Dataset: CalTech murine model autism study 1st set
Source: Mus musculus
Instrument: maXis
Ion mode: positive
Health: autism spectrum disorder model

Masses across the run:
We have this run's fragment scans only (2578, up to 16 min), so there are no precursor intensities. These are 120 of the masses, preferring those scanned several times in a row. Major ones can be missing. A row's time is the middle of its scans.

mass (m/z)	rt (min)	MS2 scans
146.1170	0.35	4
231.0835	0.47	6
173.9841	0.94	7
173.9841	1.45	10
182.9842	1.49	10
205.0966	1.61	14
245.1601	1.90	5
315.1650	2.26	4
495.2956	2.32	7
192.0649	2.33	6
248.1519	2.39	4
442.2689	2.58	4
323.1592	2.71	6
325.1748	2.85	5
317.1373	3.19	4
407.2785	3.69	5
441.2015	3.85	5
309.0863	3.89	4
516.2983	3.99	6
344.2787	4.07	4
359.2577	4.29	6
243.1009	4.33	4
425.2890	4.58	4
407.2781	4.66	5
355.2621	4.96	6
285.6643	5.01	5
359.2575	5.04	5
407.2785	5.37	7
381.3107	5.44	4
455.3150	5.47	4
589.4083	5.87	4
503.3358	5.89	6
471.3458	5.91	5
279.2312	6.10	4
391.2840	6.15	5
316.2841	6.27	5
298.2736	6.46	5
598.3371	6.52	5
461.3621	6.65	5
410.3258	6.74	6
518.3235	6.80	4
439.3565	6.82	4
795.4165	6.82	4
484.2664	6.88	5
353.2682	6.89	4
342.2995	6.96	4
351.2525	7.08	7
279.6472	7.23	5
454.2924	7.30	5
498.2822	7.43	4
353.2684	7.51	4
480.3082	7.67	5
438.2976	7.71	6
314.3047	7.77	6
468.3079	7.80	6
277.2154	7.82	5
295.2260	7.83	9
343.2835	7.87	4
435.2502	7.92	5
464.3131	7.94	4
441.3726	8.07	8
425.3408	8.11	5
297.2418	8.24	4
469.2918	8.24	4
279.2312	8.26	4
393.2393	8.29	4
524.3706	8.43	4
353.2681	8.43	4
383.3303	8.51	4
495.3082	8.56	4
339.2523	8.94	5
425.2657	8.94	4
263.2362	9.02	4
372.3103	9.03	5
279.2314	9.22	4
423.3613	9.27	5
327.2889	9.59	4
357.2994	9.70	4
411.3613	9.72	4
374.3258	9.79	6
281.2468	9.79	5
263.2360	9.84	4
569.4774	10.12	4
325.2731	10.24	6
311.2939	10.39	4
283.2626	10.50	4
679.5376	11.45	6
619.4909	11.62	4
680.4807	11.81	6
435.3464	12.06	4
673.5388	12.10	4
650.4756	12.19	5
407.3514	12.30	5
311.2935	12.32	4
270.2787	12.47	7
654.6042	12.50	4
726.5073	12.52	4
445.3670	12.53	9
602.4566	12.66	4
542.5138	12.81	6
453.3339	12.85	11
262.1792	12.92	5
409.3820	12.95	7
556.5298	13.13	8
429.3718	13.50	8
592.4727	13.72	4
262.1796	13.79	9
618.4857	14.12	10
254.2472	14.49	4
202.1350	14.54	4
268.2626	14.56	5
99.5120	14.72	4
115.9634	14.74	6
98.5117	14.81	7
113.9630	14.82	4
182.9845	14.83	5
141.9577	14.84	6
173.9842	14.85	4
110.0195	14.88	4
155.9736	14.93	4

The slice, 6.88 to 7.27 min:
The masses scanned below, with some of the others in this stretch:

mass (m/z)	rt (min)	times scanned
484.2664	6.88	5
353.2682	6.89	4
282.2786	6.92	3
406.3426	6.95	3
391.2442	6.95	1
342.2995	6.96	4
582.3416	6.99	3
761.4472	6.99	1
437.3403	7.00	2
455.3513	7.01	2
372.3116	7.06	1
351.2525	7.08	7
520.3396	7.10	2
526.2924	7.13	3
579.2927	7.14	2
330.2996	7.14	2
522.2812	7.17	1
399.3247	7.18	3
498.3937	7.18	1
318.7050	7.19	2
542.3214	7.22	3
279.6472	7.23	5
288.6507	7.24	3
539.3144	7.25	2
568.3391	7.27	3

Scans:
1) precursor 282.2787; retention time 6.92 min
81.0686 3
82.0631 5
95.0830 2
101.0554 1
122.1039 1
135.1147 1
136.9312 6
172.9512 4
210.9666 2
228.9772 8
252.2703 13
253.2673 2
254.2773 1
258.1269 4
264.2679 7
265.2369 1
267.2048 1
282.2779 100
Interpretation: Ion C18H36NO+, likely [M+H]+ of C18H35NO; structure open.

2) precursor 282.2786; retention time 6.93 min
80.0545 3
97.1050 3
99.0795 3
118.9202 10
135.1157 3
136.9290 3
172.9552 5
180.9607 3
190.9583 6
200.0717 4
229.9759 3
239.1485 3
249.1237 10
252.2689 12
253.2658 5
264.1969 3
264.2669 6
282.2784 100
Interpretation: Tentative composition C18H36NO+.

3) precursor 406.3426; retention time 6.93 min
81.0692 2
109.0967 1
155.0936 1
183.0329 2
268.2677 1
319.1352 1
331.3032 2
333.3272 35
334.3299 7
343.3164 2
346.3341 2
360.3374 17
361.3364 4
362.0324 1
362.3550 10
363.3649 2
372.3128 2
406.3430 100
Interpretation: Losses from the precursor: CH2O2 to 360.3374. Small ions: 81.0692 C6H9+.

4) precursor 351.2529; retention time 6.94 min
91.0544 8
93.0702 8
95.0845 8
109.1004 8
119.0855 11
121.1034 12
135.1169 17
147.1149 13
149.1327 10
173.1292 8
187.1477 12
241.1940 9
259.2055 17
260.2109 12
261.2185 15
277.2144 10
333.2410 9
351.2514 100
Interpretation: Composition C21H35O4+; not identified further.

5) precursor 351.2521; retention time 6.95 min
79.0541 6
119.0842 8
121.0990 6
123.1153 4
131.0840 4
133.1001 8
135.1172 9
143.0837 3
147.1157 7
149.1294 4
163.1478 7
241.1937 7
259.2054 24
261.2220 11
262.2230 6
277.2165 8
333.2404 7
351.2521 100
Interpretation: Ion C21H35O4+, likely [M+H]+ of C21H34O4; structure open.
Peaks: 79.0541 C6H7+; 119.0842 C9H11+; 131.0840 C10H11+; 133.1001 C10H13+; 147.1157 C11H15+; 163.1478 C12H19+; 241.1937 C18H25+; 259.2054 C18H27O+; 333.2404 C21H33O3+; 351.2521 C21H35O4+ precursor

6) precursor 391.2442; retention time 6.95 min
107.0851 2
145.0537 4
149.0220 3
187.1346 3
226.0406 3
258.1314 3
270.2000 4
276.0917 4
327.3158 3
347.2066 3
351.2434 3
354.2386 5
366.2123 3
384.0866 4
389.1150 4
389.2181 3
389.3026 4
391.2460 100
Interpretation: Tentative composition C21H36NaO5+. Another ion of the same compound would help confirm this.

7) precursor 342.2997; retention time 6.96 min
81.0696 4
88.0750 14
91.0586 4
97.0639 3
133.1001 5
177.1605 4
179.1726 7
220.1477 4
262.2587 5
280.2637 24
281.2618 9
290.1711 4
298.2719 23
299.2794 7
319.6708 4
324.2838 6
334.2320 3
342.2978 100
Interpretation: Composition C20H40NO3+; not identified further.

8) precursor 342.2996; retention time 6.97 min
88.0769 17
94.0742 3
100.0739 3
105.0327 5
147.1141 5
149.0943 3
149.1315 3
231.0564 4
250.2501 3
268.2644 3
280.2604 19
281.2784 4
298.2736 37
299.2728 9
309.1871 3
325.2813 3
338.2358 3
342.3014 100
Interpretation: No confident match or formula.

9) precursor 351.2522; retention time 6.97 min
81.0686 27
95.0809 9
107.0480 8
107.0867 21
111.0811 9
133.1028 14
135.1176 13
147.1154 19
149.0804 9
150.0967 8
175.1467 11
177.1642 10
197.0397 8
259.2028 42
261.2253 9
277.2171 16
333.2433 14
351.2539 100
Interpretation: Small ions: 149.0804 C6H13O4+.

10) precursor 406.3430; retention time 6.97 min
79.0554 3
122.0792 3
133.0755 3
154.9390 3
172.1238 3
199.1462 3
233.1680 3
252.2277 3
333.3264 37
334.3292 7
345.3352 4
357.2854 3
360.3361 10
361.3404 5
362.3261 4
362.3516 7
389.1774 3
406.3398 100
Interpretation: Tentative composition C24H44N3O2+. This scan alone may not settle the call.

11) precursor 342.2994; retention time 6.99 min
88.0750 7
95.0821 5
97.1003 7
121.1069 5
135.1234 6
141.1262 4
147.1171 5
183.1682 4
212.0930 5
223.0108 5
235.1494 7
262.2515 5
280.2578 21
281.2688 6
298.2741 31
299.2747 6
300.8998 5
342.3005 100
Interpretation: Tentative composition C20H40NO3+.

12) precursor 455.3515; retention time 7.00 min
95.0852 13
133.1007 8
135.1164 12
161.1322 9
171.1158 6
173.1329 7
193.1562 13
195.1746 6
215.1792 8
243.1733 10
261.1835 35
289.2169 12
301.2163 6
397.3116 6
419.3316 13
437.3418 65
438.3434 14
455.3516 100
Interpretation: Ion C30H47O3+, likely [M+H]+ of C30H46O3; structure open.

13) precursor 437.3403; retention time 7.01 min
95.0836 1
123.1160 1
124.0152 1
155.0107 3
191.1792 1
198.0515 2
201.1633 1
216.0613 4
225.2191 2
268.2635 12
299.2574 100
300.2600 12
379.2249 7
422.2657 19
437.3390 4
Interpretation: Composition C30H45O2+; not identified further. Another ion of the same compound would help confirm this. Much of the strong signal is not assigned to this ion.

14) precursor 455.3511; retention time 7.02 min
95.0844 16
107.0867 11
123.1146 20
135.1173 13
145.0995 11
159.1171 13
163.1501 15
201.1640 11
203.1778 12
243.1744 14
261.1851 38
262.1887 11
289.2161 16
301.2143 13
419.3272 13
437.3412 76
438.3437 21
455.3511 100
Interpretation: Composition C30H47O3+; not identified further.

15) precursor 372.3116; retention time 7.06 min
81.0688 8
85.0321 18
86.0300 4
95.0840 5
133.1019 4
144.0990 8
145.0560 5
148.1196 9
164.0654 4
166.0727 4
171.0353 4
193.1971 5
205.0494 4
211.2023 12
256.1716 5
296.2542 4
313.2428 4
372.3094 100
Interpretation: Composition C21H42NO4+; not identified further. This scan alone may not settle the call.

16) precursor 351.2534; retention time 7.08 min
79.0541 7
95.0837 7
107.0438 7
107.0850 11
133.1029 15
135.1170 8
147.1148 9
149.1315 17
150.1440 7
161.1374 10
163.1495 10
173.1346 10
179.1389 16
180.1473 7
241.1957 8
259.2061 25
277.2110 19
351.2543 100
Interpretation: Small ions: 149.1315 C11H17+, 107.0850 C8H11+, 79.0541 C6H7+.

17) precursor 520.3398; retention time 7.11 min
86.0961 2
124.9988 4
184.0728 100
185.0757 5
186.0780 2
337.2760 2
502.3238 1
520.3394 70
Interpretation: Probably LPC 18:2, C26H50NO7P, as [M+H]+.
Peaks: 124.9988 C2H6O4P+; 184.0728 C5H15NO4P+; 520.3394 C26H51NO7P+ precursor

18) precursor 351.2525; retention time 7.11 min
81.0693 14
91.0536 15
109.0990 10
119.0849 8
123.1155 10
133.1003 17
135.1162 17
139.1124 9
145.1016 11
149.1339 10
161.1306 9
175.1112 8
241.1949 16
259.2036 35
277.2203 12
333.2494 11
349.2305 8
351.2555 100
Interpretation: Formula candidates: C21H35O4+, score 0.63. Top candidate: [M+H]+ of C21H34O4. If C21H35O4+: fragment formulas: 259.2036 C18H27O+, 241.1949 C18H25+, 175.1112 C12H15O+, 135.1162 C10H15+, 133.1003 C10H13+, 123.1155 C9H15+, 119.0849 C9H11+, 91.0536 C7H7+, 81.0693 C6H9+.

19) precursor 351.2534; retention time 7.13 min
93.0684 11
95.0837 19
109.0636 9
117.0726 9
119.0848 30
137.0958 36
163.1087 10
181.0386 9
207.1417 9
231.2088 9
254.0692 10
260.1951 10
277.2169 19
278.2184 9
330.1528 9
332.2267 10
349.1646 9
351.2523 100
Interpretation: Composition C21H35O4+; not identified further. This scan alone may not settle the call.

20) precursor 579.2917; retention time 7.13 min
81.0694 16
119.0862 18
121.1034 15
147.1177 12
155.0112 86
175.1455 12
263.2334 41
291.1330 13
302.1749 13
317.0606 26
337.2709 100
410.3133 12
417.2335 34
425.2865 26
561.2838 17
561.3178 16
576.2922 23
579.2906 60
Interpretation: Tentative composition C27H48O11P+.

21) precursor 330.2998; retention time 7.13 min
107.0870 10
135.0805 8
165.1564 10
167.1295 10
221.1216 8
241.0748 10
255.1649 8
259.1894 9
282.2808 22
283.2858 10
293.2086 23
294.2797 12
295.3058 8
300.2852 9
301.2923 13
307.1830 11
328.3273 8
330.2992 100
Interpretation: Tentative composition C19H40NO3+.

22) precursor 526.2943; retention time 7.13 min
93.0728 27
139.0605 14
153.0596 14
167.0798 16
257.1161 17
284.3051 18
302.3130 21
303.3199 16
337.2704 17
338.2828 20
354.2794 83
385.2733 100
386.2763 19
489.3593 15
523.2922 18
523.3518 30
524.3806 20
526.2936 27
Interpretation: Losses from the precursor: C2H8NO4P to 385.2733. Small ions: 139.0605 C5H7N4O+.

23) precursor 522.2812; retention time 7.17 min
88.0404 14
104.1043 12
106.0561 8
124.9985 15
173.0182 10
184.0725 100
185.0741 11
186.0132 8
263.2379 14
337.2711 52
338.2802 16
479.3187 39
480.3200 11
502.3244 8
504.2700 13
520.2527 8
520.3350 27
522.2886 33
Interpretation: Ion C24H45NO9P+, likely [M+H]+ of C24H44NO9P; structure open.
Peaks: 124.9985 C2H6O4P+; 184.0725 C5H15NO4P+; 337.2711 C21H37O3+; 338.2802 C17H41NO3P+; 504.2700 C24H43NO8P+

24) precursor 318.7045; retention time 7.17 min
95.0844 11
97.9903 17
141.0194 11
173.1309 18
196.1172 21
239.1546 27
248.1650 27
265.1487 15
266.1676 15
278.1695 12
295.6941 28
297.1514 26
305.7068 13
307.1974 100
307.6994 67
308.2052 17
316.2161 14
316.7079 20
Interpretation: Unknown.

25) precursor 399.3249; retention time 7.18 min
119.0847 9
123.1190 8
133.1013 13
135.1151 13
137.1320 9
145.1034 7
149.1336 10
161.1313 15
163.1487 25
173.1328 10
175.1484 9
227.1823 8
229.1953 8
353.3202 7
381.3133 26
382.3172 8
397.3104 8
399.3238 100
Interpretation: Composition C27H43O2+; not identified further.

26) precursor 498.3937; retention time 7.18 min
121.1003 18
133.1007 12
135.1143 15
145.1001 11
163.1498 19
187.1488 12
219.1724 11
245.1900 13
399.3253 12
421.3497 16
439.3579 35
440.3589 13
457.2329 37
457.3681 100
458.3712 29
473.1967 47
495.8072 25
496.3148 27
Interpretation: Small ions: 145.1001 C11H13+, 133.1007 C10H13+, 121.1003 C9H13+.

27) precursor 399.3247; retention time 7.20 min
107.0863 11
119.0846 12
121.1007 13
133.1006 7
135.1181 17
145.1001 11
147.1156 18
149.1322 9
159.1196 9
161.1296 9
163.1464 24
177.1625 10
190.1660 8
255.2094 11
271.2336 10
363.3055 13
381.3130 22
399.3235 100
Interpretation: Composition C27H43O2+; not identified further.

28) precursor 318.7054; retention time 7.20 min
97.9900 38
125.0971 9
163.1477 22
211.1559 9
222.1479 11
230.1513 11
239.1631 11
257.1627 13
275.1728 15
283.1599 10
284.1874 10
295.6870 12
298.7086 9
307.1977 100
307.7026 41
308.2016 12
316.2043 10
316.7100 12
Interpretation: No confident match or formula.

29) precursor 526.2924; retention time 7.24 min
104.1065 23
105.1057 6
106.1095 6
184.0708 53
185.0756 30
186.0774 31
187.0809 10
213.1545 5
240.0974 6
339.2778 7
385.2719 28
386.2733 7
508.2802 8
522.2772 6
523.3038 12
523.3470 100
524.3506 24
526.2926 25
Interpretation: Tentative composition C27H45NO7P+. Much of the strong signal is not assigned to this ion.

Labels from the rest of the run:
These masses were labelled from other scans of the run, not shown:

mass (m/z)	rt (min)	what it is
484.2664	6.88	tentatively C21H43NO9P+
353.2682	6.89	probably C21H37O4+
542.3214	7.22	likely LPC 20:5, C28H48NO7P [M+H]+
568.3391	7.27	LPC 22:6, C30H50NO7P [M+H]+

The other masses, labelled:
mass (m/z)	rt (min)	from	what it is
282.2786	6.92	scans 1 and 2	probably C18H35NO [M+H]+
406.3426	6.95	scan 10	tentatively C24H44N3O2+
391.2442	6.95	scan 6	tentatively C21H36NaO5+
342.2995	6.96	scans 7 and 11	probably C20H40NO3+
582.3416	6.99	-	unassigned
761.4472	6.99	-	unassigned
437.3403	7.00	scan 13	probably C30H45O2+ (the spectrum may be mixed)
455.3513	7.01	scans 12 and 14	probably C30H46O3 [M+H]+
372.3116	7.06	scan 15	probably C21H42NO4+
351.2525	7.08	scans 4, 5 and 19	probably C21H34O4 [M+H]+
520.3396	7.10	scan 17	likely LPC 18:2, C26H50NO7P [M+H]+
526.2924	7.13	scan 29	tentatively C27H45NO7P+ (the spectrum may be mixed)
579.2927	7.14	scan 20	tentatively C27H48O11P+
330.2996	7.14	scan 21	tentatively C19H40NO3+
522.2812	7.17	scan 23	probably C24H44NO9P [M+H]+
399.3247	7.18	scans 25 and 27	probably C27H43O2+
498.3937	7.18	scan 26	unassigned
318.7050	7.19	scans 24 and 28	unassigned
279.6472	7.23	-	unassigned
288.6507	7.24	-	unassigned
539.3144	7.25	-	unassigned